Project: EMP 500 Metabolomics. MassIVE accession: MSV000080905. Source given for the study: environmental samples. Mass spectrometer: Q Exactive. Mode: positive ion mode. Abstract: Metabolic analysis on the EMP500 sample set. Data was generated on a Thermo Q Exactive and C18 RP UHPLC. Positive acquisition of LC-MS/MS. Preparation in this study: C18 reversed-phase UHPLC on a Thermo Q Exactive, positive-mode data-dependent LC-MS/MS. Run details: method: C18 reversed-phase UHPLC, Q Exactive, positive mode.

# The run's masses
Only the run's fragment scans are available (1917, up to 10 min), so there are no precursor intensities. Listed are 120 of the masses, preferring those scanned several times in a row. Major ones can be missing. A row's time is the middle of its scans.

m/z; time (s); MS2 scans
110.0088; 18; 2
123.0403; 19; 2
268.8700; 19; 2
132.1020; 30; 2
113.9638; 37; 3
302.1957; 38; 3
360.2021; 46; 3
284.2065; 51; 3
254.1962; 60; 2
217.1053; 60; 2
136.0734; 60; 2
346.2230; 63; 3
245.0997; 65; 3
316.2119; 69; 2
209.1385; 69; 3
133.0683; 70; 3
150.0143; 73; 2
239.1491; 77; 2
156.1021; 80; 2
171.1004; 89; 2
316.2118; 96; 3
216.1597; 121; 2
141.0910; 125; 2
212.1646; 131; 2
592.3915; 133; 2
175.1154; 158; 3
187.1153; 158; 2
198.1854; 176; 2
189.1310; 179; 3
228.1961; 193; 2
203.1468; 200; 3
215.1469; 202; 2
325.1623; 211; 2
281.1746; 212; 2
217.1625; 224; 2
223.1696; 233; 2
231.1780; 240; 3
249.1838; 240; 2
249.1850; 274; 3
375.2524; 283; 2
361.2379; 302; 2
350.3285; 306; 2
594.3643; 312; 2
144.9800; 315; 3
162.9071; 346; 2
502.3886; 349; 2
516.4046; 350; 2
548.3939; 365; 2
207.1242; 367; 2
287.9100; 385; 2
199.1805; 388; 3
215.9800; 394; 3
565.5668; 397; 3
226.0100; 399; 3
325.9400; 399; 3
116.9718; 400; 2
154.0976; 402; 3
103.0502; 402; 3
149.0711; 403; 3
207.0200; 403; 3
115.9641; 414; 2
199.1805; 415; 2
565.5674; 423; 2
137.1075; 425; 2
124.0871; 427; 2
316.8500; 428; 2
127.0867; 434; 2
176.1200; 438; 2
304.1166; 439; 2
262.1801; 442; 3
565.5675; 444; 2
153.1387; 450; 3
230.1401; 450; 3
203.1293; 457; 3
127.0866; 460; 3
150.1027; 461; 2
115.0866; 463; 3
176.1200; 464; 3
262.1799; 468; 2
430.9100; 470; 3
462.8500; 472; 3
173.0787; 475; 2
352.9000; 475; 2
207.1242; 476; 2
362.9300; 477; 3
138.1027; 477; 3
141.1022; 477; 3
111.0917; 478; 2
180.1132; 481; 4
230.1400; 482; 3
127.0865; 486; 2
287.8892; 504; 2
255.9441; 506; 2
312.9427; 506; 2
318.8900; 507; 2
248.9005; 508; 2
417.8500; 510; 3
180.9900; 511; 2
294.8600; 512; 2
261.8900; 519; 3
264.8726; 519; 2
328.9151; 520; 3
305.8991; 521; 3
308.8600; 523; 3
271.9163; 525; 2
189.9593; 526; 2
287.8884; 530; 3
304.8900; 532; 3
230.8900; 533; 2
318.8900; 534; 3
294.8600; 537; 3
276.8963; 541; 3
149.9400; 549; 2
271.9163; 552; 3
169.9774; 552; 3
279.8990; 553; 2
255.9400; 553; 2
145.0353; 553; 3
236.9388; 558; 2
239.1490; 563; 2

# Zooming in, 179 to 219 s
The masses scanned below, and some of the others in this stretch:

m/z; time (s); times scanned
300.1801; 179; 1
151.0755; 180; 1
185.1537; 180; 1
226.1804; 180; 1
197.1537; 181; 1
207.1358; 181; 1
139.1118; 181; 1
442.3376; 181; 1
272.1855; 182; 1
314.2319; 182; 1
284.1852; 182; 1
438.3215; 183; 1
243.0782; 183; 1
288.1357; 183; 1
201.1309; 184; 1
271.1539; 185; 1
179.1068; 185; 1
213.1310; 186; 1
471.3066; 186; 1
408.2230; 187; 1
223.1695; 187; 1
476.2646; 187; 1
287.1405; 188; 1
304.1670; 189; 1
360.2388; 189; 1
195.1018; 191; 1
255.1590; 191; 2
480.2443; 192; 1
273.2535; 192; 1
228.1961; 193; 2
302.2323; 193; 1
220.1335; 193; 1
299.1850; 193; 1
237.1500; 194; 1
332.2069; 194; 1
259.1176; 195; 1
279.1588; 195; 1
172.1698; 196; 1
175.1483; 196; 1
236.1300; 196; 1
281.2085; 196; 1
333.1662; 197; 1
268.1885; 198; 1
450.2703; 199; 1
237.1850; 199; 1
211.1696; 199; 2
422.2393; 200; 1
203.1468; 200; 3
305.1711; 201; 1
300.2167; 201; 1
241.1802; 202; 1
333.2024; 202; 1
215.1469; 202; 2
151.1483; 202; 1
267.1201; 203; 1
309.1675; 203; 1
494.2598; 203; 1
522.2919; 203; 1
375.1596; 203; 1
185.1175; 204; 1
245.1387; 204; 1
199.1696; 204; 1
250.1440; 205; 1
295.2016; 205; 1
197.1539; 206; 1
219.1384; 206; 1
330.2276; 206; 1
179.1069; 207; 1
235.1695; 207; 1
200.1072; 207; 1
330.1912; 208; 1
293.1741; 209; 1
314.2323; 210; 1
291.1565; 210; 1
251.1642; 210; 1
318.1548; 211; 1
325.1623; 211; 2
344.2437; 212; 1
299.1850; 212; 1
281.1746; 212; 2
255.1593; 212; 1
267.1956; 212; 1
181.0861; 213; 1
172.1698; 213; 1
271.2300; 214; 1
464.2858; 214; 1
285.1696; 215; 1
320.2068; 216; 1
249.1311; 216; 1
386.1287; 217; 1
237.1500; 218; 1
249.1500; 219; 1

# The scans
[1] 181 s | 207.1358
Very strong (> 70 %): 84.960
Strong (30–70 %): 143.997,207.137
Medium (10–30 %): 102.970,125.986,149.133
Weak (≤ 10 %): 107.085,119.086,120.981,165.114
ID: The ion is C11H20NaO2+. This ion alone may not settle the call. Much of the strong signal is not assigned to this ion.

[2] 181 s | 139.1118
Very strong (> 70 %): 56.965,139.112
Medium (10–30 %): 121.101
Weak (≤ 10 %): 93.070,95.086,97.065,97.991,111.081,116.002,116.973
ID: The ion is C9H15O+.

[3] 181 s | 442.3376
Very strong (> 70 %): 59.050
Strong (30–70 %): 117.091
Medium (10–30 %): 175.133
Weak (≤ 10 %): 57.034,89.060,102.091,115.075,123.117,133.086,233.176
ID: Likely PPG (7), CC(O)COC(C)COC(C)COC(C)COC(C)COC(C)COC(C)CO (C21H44O8, [M+NH4]+). Estimated probability 0.84. Likely class: Organooxygen compounds.
Chance of each structure for C21H44O8 [M+NH4]+:
  0.84 PPG (7), CC(O)COC(C)COC(C)COC(C)COC(C)COC(C)COC(C)CO
  0.03 CC(O)COCC(C)OCC(C)OCC(C)OCC(C)OCC(C)OCC(C)O
  0.13 something else
Annotated peaks:
  57.034 = C3H5O+
  59.050 = C3H7O+
  89.060 = C4H9O2+ (piece *COC(C)CO)
  115.075 = C6H11O2+
  117.091 = C6H13O2+
  123.117 = C9H15+
  133.086 = C6H13O3+
  175.133 = C9H19O3+
  233.176 = C12H25O4+

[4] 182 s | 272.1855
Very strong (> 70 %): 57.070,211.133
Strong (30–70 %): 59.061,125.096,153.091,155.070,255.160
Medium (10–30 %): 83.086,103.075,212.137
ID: Ion C14H26NO4+, likely [M+NH4]+ of C14H22O4; structure open. Estimated probability 1.00.
Annotated peaks:
  57.070 = C4H9+
  83.086 = C6H11+
  103.075 = C5H11O2+
  125.096 = C8H13O+
  153.091 = C9H13O2+
  155.070 = C8H11O3+
  211.133 = C12H19O3+
  255.160 = C14H23O4+

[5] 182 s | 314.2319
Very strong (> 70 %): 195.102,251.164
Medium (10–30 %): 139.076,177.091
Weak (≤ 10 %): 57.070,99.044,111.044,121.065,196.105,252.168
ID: Ion formula probably C17H32NO4+. A better scan would help confirm this. Much of the strong signal is not assigned to this ion.

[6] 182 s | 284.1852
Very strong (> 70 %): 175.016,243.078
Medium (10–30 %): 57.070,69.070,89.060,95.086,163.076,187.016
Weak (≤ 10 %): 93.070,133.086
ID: The ion is C15H26NO4+. A better scan would help confirm this. Much of the strong signal is not assigned to this ion.

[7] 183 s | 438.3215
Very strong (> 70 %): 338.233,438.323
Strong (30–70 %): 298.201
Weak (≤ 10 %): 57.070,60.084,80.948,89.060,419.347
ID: The ion is C25H44NO5+. A better scan would help confirm this. Estimated probability 0.91.
Annotated peaks:
  57.070 = C4H9+
  298.201 = C16H28NO4+
  338.233 = C19H32NO4+
  438.323 = C25H44NO5+ (precursor)

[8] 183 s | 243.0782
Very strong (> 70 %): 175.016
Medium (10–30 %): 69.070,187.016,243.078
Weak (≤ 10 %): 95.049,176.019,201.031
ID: Ion C11H16O4P+, likely [M+H]+ of C11H15O4P; structure open. Estimated probability 0.78.
Chance of each structure for C11H15O4P [M+H]+:
  0.49 CC1(C)COP(=O)(Oc2ccccc2)OC1
  0.08 CC1(C)CCOP(=O)(Oc2ccccc2)O1
  0.03 CC1CC(C)OP(=O)(Oc2ccccc2)O1
  0.40 something else
Annotated peaks:
  69.070 = C5H9+
  175.016 = C6H8O4P+
  187.016 = C7H8O4P+
  201.031 = C8H10O4P+
  243.078 = C11H16O4P+ (precursor)

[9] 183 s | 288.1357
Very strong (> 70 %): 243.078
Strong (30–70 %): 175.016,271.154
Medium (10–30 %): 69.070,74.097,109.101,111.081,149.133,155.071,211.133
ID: Losses from the precursor: C2H7N to 243.078. Fragments with one fitting formula: 155.071 C8H11O3+, 149.133 C11H17+, 111.081 C7H11O+, 109.101 C8H13+, 74.097 C4H12N+, 69.070 C5H9+. Formula: undetermined. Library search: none.

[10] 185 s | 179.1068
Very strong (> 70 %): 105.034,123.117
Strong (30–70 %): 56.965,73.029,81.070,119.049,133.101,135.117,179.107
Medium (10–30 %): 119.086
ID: Ion C11H15O2+, likely [M+H]+ of C11H14O2; structure open. Estimated probability 0.81.
Annotated peaks:
  73.029 = C3H5O2+
  81.070 = C6H9+
  105.034 = C7H5O+
  119.049 = C8H7O+
  119.086 = C9H11+
  123.117 = C9H15+
  133.101 = C10H13+
  135.117 = C10H15+
  179.107 = C11H15O2+ (precursor)

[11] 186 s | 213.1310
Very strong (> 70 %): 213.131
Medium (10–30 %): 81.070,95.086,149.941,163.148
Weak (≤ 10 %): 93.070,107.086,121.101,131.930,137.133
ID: Ion C12H21OS+, likely [M+H]+ of C12H20OS; structure open. A better scan would help confirm this. Estimated probability 0.71.
Annotated peaks:
  81.070 = C6H9+
  93.070 = C7H9+
  95.086 = C7H11+
  107.086 = C8H11+
  121.101 = C9H13+
  137.133 = C10H17+
  163.148 = C12H19+
  213.131 = C12H21OS+ (precursor)

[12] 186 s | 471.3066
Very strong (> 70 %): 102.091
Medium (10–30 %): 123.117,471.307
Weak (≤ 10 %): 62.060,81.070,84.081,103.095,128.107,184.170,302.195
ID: Ion formula probably C24H43N2O7+. Estimated probability 0.80.
Annotated peaks:
  81.070 = C6H9+
  102.091 = C5H12NO+
  123.117 = C9H15+
  128.107 = C7H14NO+
  471.307 = C24H43N2O7+ (precursor)

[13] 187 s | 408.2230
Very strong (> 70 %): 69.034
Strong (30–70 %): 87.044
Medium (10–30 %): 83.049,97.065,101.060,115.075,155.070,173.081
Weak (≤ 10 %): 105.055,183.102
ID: Ion C18H34NO9+, likely [M+NH4]+ of C18H30O9; structure open. Estimated probability 0.91. Likely class: Carboxylic acids and derivatives. A better scan would help confirm this.
Annotated peaks:
  69.034 = C4H5O+
  83.049 = C5H7O+
  87.044 = C4H7O2+
  97.065 = C6H9O+
  101.060 = C5H9O2+
  105.055 = C4H9O3+
  115.075 = C6H11O2+
  155.070 = C8H11O3+
  173.081 = C8H13O4+
  183.102 = C10H15O3+

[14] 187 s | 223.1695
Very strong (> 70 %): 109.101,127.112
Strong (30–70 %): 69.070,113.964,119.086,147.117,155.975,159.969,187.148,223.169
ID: Ion C14H23O2+, likely [M+H]+ of C14H22O2; structure open. Estimated probability 0.82.
Annotated peaks:
  69.070 = C5H9+
  109.101 = C8H13+
  119.086 = C9H11+
  127.112 = C8H15O+
  147.117 = C11H15+
  187.148 = C14H19+
  223.169 = C14H23O2+ (precursor)

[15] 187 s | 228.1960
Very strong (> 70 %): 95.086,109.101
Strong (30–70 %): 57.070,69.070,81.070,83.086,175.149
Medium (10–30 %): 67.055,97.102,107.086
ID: The ion is C13H26NO2+. Estimated probability 1.00. Likely class: Fatty Acyls.
Annotated peaks:
  57.070 = C4H9+
  67.055 = C5H7+
  69.070 = C5H9+
  81.070 = C6H9+
  83.086 = C6H11+
  95.086 = C7H11+
  97.102 = C7H13+
  107.086 = C8H11+
  109.101 = C8H13+
  175.149 = C13H19+

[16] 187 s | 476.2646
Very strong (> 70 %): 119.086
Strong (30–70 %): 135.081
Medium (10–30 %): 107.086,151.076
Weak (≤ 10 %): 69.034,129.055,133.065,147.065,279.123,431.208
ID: Ion formula probably C24H39NNaO7+. This ion alone may not settle the call. Estimated probability 0.66.
Annotated peaks:
  69.034 = C4H5O+
  107.086 = C8H11+
  119.086 = C9H11+
  129.055 = C6H9O3+
  133.065 = C9H9O+
  135.081 = C9H11O+
  147.065 = C6H11O4+
  151.076 = C9H11O2+
  279.123 = C15H19O5+

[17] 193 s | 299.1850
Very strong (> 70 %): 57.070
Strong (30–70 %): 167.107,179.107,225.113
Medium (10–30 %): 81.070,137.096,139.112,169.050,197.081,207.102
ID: Ion formula probably C16H27O5+. Estimated probability 0.72.
Annotated peaks:
  57.070 = C4H9+
  81.070 = C6H9+
  137.096 = C9H13O+
  139.112 = C9H15O+
  167.107 = C10H15O2+
  169.050 = C8H9O4+
  179.107 = C11H15O2+
  197.081 = C10H13O4+
  225.113 = C12H17O4+

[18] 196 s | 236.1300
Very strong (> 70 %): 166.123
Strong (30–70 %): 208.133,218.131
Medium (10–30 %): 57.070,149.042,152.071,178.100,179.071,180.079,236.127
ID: Fragments with one fitting formula: 152.071 C8H10NO2+, 57.070 C4H9+. Formula: undetermined. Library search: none.

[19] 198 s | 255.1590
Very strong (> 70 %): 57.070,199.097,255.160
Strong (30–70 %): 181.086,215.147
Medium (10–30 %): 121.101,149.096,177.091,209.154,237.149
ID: The ion is C14H23O4+. Estimated probability 1.00.
Annotated peaks:
  57.070 = C4H9+
  121.101 = C9H13+
  149.096 = C10H13O+
  177.091 = C11H13O2+
  181.086 = C10H13O3+
  199.097 = C10H15O4+
  209.154 = C13H21O2+
  237.149 = C14H21O3+
  255.160 = C14H23O4+ (precursor)

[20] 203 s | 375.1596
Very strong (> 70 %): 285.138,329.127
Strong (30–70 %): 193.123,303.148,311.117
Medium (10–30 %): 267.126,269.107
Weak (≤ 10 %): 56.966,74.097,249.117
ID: Ion formula probably C19H28NaO4S+. This ion alone may not settle the call. Much of the strong signal is not assigned to this ion.

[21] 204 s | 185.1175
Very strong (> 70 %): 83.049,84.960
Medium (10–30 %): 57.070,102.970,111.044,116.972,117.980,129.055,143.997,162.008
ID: Ion C10H17O3+, likely [M+H]+ of C10H16O3; structure open. Much of the strong signal is not assigned to this ion.

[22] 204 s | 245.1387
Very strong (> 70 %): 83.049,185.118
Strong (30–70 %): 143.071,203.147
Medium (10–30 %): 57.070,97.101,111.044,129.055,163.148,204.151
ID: Ion C12H21O5+, likely [M+H]+ of C12H20O5; structure open. Estimated probability 0.90.
Annotated peaks:
  57.070 = C4H9+
  83.049 = C5H7O+
  97.101 = C7H13+
  111.044 = C6H7O2+
  129.055 = C6H9O3+
  143.071 = C7H11O3+
  185.118 = C10H17O3+

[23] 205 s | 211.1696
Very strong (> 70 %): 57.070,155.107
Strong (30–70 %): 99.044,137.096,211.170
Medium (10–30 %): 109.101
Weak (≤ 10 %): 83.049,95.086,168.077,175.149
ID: Ion C13H23O2+, likely [M+H]+ of C13H22O2; structure open. Estimated probability 0.95.
Annotated peaks:
  57.070 = C4H9+
  83.049 = C5H7O+
  95.086 = C7H11+
  99.044 = C5H7O2+
  109.101 = C8H13+
  137.096 = C9H13O+
  155.107 = C9H15O2+
  175.149 = C13H19+
  211.170 = C13H23O2+ (precursor)

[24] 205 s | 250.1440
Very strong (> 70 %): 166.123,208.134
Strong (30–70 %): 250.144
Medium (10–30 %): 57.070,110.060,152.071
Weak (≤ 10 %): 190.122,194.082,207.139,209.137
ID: The ion is C14H20NO3+. Estimated probability 1.00.
Annotated peaks:
  57.070 = C4H9+
  110.060 = C6H8NO+
  152.071 = C8H10NO2+
  166.123 = C10H16NO+
  190.122 = C12H16NO+
  194.082 = C10H12NO3+
  207.139 = C13H19O2+
  208.134 = C12H18NO2+
  250.144 = C14H20NO3+ (precursor)

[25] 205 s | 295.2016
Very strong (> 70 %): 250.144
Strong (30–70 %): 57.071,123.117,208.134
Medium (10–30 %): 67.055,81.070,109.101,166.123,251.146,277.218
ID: Ion formula probably C16H27N2O3+. Estimated probability 0.52.
Annotated peaks:
  57.071 = C4H9+
  67.055 = C5H7+
  81.070 = C6H9+
  109.101 = C8H13+
  123.117 = C9H15+
  166.123 = C10H16NO+
  208.134 = C12H18NO2+
  250.144 = C14H20NO3+

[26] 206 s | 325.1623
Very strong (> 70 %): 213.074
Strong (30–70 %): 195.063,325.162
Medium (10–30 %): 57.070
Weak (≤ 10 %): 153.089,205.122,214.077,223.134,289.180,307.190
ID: Ion C15H26NaO6+, likely [M+Na]+ of C15H26O6; structure open. Estimated probability 0.96.
Annotated peaks:
  57.070 = C4H9+
  195.063 = C8H12NaO4+
  205.122 = C13H17O2+
  213.074 = C8H14NaO5+
  325.162 = C15H26NaO6+ (precursor)

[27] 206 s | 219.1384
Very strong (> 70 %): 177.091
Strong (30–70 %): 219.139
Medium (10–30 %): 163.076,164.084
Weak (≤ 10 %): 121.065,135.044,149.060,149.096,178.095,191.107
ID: The ion is C14H19O2+. Estimated probability 0.99.
Chance of each structure for C14H18O2 [M+H]+:
  0.06 2,2,7,7-tetramethyl-3,6-dihydrofuro[3,2-g][1]benzofuran, CC1(C)Cc2ccc3c(c2O1)OC(C)(C)C3
  0.05 3,8-dimethyl-2,3,4,7,8,9-hexahydropyrano[2,3-g]chromene, CC1COc2cc3c(cc2C1)OCC(C)C3
  0.04 2,2-dimethyl-7-(2-methylprop-2-enoxy)-3H-1-benzofuran, C=C(C)COc1cccc2c1OC(C)(C)C2
  0.85 something else
Annotated peaks:
  121.065 = C8H9O+
  149.096 = C10H13O+
  163.076 = C10H11O2+
  164.084 = C10H12O2+•
  177.091 = C11H13O2+
  191.107 = C12H15O2+
  219.139 = C14H19O2+ (precursor)

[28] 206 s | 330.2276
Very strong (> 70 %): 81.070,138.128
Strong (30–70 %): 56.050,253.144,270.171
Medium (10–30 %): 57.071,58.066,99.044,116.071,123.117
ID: The ion is C17H32NO5+. Estimated probability 0.97.
Annotated peaks:
  56.050 = C3H6N+
  57.071 = C4H9+
  58.066 = C3H8N+
  81.070 = C6H9+
  99.044 = C5H7O2+
  116.071 = C5H10NO2+
  123.117 = C9H15+
  138.128 = C9H16N+
  253.144 = C14H21O4+
  270.171 = C14H24NO4+

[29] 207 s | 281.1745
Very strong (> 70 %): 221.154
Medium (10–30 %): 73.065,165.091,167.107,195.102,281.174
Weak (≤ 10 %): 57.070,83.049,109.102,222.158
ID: Ion C16H25O4+, likely [M+H]+ of C16H24O4; structure open. Estimated probability 0.81.
Annotated peaks:
  57.070 = C4H9+
  73.065 = C4H9O+
  83.049 = C5H7O+
  109.102 = C8H13+
  165.091 = C10H13O2+
  167.107 = C10H15O2+
  195.102 = C11H15O3+
  221.154 = C14H21O2+
  281.174 = C16H25O4+ (precursor)

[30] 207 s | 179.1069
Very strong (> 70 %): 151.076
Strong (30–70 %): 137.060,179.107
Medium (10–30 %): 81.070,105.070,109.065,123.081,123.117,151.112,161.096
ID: The ion is C11H15O2+. Estimated probability 1.00.
Annotated peaks:
  81.070 = C6H9+
  105.070 = C8H9+
  109.065 = C7H9O+
  123.081 = C8H11O+
  123.117 = C9H15+
  137.060 = C8H9O2+
  151.076 = C9H11O2+
  151.112 = C10H15O+
  161.096 = C11H13O+
  179.107 = C11H15O2+ (precursor)

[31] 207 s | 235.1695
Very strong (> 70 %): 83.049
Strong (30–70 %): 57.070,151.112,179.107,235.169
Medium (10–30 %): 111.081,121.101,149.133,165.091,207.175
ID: The ion is C15H23O2+. Estimated probability 1.00.
Annotated peaks:
  57.070 = C4H9+
  83.049 = C5H7O+
  111.081 = C7H11O+
  121.101 = C9H13+
  149.133 = C11H17+
  151.112 = C10H15O+
  165.091 = C10H13O2+
  179.107 = C11H15O2+
  207.175 = C14H23O+
  235.169 = C15H23O2+ (precursor)

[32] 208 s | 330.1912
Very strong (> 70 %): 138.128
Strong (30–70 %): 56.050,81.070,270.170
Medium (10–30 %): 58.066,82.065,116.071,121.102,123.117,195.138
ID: The ion is C16H28NO6+. Estimated probability 0.99.
Annotated peaks:
  56.050 = C3H6N+
  58.066 = C3H8N+
  81.070 = C6H9+
  82.065 = C5H8N+
  116.071 = C5H10NO2+
  121.102 = C9H13+
  123.117 = C9H15+
  138.128 = C9H16N+
  195.138 = C12H19O2+
  270.170 = C14H24NO4+

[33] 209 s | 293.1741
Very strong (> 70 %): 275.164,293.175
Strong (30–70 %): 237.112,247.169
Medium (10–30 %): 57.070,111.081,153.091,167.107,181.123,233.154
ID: The ion is C17H25O4+. Estimated probability 0.99.
Annotated peaks:
  57.070 = C4H9+
  111.081 = C7H11O+
  153.091 = C9H13O2+
  167.107 = C10H15O2+
  181.123 = C11H17O2+
  233.154 = C15H21O2+
  237.112 = C13H17O4+
  247.169 = C16H23O2+
  275.164 = C17H23O3+
  293.175 = C17H25O4+ (precursor)

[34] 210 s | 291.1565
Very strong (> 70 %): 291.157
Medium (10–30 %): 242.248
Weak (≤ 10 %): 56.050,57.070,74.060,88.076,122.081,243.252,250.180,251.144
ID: The ion is C15H24NaO4+. This ion alone may not settle the call.

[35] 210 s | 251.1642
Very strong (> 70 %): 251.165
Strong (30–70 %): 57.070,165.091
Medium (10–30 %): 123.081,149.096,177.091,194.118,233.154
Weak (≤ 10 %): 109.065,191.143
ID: The ion is C15H23O3+. Estimated probability 1.00.
Annotated peaks:
  57.070 = C4H9+
  109.065 = C7H9O+
  123.081 = C8H11O+
  149.096 = C10H13O+
  165.091 = C10H13O2+
  177.091 = C11H13O2+
  191.143 = C13H19O+
  233.154 = C15H21O2+
  251.165 = C15H23O3+ (precursor)

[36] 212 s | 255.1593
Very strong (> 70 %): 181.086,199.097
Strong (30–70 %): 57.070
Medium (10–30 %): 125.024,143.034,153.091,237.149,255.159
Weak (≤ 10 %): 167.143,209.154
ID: The ion is C14H23O4+. Estimated probability 0.99.
Annotated peaks:
  57.070 = C4H9+
  125.024 = C6H5O3+
  143.034 = C6H7O4+
  153.091 = C9H13O2+
  167.143 = C11H19O+
  181.086 = C10H13O3+
  199.097 = C10H15O4+
  209.154 = C13H21O2+
  237.149 = C14H21O3+
  255.159 = C14H23O4+ (precursor)

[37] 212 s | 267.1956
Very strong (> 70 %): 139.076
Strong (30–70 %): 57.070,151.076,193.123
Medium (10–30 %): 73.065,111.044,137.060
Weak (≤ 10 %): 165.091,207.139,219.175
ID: The ion is C16H27O3+. Estimated probability 1.00.
Annotated peaks:
  57.070 = C4H9+
  73.065 = C4H9O+
  111.044 = C6H7O2+
  137.060 = C8H9O2+
  139.076 = C8H11O2+
  151.076 = C9H11O2+
  165.091 = C10H13O2+
  193.123 = C12H17O2+
  207.139 = C13H19O2+
  219.175 = C15H23O+

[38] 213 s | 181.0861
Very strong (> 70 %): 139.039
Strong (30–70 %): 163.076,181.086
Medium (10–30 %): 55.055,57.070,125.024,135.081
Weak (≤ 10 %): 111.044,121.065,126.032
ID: The ion is C10H13O3+. Estimated probability 1.00.
Annotated peaks:
  55.055 = C4H7+
  57.070 = C4H9+
  111.044 = C6H7O2+
  121.065 = C8H9O+
  125.024 = C6H5O3+
  135.081 = C9H11O+
  139.039 = C7H7O3+
  163.076 = C10H11O2+
  181.086 = C10H13O3+ (precursor)

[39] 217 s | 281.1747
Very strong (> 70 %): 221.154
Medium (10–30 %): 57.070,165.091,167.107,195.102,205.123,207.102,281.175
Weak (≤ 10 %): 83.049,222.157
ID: Ion C16H25O4+, likely [M+H]+ of C16H24O4; structure open. Estimated probability 0.81.
Annotated peaks:
  57.070 = C4H9+
  83.049 = C5H7O+
  165.091 = C10H13O2+
  167.107 = C10H15O2+
  195.102 = C11H15O3+
  205.123 = C13H17O2+
  207.102 = C12H15O3+
  221.154 = C14H21O2+
  281.175 = C16H25O4+ (precursor)

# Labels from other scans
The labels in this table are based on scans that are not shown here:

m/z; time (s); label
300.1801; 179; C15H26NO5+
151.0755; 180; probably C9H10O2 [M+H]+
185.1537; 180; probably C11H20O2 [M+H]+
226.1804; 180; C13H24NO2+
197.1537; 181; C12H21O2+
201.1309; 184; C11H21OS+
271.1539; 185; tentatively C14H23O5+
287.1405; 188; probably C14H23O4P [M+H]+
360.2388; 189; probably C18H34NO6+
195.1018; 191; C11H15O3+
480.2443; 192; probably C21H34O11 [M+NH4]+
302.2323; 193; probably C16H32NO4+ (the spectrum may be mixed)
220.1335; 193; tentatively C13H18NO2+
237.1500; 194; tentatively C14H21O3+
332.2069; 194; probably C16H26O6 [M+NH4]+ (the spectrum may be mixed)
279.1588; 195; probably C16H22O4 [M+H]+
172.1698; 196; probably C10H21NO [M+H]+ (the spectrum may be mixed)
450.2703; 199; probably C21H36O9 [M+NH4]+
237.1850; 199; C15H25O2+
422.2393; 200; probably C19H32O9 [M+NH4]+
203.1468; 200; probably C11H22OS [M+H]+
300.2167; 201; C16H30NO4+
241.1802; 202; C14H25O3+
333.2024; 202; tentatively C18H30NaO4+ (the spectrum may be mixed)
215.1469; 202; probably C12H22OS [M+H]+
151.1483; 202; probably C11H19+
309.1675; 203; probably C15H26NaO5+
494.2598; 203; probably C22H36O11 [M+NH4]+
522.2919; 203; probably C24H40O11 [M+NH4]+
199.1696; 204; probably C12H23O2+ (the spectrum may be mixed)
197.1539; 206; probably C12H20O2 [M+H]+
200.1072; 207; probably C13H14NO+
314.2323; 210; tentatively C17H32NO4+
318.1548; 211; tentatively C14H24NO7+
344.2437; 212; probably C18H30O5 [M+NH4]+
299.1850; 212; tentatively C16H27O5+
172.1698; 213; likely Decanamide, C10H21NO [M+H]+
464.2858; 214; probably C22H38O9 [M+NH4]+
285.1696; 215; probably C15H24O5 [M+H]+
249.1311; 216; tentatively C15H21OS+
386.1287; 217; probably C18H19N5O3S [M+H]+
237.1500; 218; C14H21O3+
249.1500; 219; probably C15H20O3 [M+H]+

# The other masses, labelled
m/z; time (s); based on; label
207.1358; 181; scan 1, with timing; probably [M+Na]+ of the molecule that gives 185.1537 (C11H20O2)
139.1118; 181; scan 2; probably C9H15O+
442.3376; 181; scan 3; likely PPG (7), C21H44O8 [M+NH4]+, usually a lab contaminant
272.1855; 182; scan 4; probably C14H22O4 [M+NH4]+
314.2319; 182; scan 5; tentatively C17H32NO4+ (the spectrum may be mixed)
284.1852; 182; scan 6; probably C15H26NO4+ (the spectrum may be mixed)
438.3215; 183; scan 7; probably C25H44NO5+
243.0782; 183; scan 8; probably C11H15O4P [M+H]+
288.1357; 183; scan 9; unknown
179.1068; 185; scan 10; probably C11H14O2 [M+H]+
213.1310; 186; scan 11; probably C12H20OS [M+H]+
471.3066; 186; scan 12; tentatively C24H43N2O7+
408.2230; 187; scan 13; probably C18H30O9 [M+NH4]+
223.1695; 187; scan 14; probably C14H22O2 [M+H]+
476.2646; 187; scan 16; tentatively C24H39NNaO7+
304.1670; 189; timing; probably [M+NH4]+ of the molecule that gives 287.1405 (C14H23O4P)
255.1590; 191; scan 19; C14H23O4+
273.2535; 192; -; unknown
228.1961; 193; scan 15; C13H26NO2+
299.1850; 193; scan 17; tentatively C16H27O5+
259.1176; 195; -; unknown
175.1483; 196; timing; probably [M+H-2H2O]+ of the molecule that gives 211.1696 (C13H22O2)
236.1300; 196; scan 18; unknown
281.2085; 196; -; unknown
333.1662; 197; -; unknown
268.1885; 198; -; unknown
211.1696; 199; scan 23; probably C13H22O2 [M+H]+
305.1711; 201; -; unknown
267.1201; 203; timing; probably [M+Na]+ of the molecule that gives 245.1387 (C12H20O5)
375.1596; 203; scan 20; tentatively C19H28NaO4S+ (the spectrum may be mixed)
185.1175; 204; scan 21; probably C10H16O3 [M+H]+ (the spectrum may be mixed)
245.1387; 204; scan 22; probably C12H20O5 [M+H]+
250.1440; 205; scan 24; C14H20NO3+
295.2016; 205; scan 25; tentatively C16H27N2O3+
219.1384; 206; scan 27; C14H19O2+
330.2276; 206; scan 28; C17H32NO5+
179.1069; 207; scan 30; C11H15O2+
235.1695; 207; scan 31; C15H23O2+
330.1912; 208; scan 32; C16H28NO6+
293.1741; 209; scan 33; C17H25O4+
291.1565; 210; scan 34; probably C15H24NaO4+
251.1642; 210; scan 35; C15H23O3+
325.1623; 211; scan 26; probably C15H26O6 [M+Na]+
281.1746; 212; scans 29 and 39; probably C16H24O4 [M+H]+
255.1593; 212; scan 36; C14H23O4+
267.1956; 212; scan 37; C16H27O3+
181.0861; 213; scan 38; C10H13O3+
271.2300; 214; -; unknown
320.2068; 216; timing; probably [M+NH4]+ of the molecule that gives 325.1623 (C15H26O6)

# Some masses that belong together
- At 180 s, 2 masses probably come from one molecule, C11H20O2: 185.1537 [M+H]+ and 207.1358 [M+Na]+.
- At 188 s, 2 masses probably come from one molecule, C14H23O4P: 287.1405 [M+H]+ and 304.1670 [M+NH4]+.
- At 199 s, 2 masses probably come from one molecule, C13H22O2: 211.1696 [M+H]+ and 175.1483 [M+H-2H2O]+.
- At 204 s, 2 masses probably come from one molecule, C12H20O5: 245.1387 [M+H]+ and 267.1201 [M+Na]+.
- At 211 s, 2 masses probably come from one molecule, C15H26O6: 325.1623 [M+Na]+ and 320.2068 [M+NH4]+.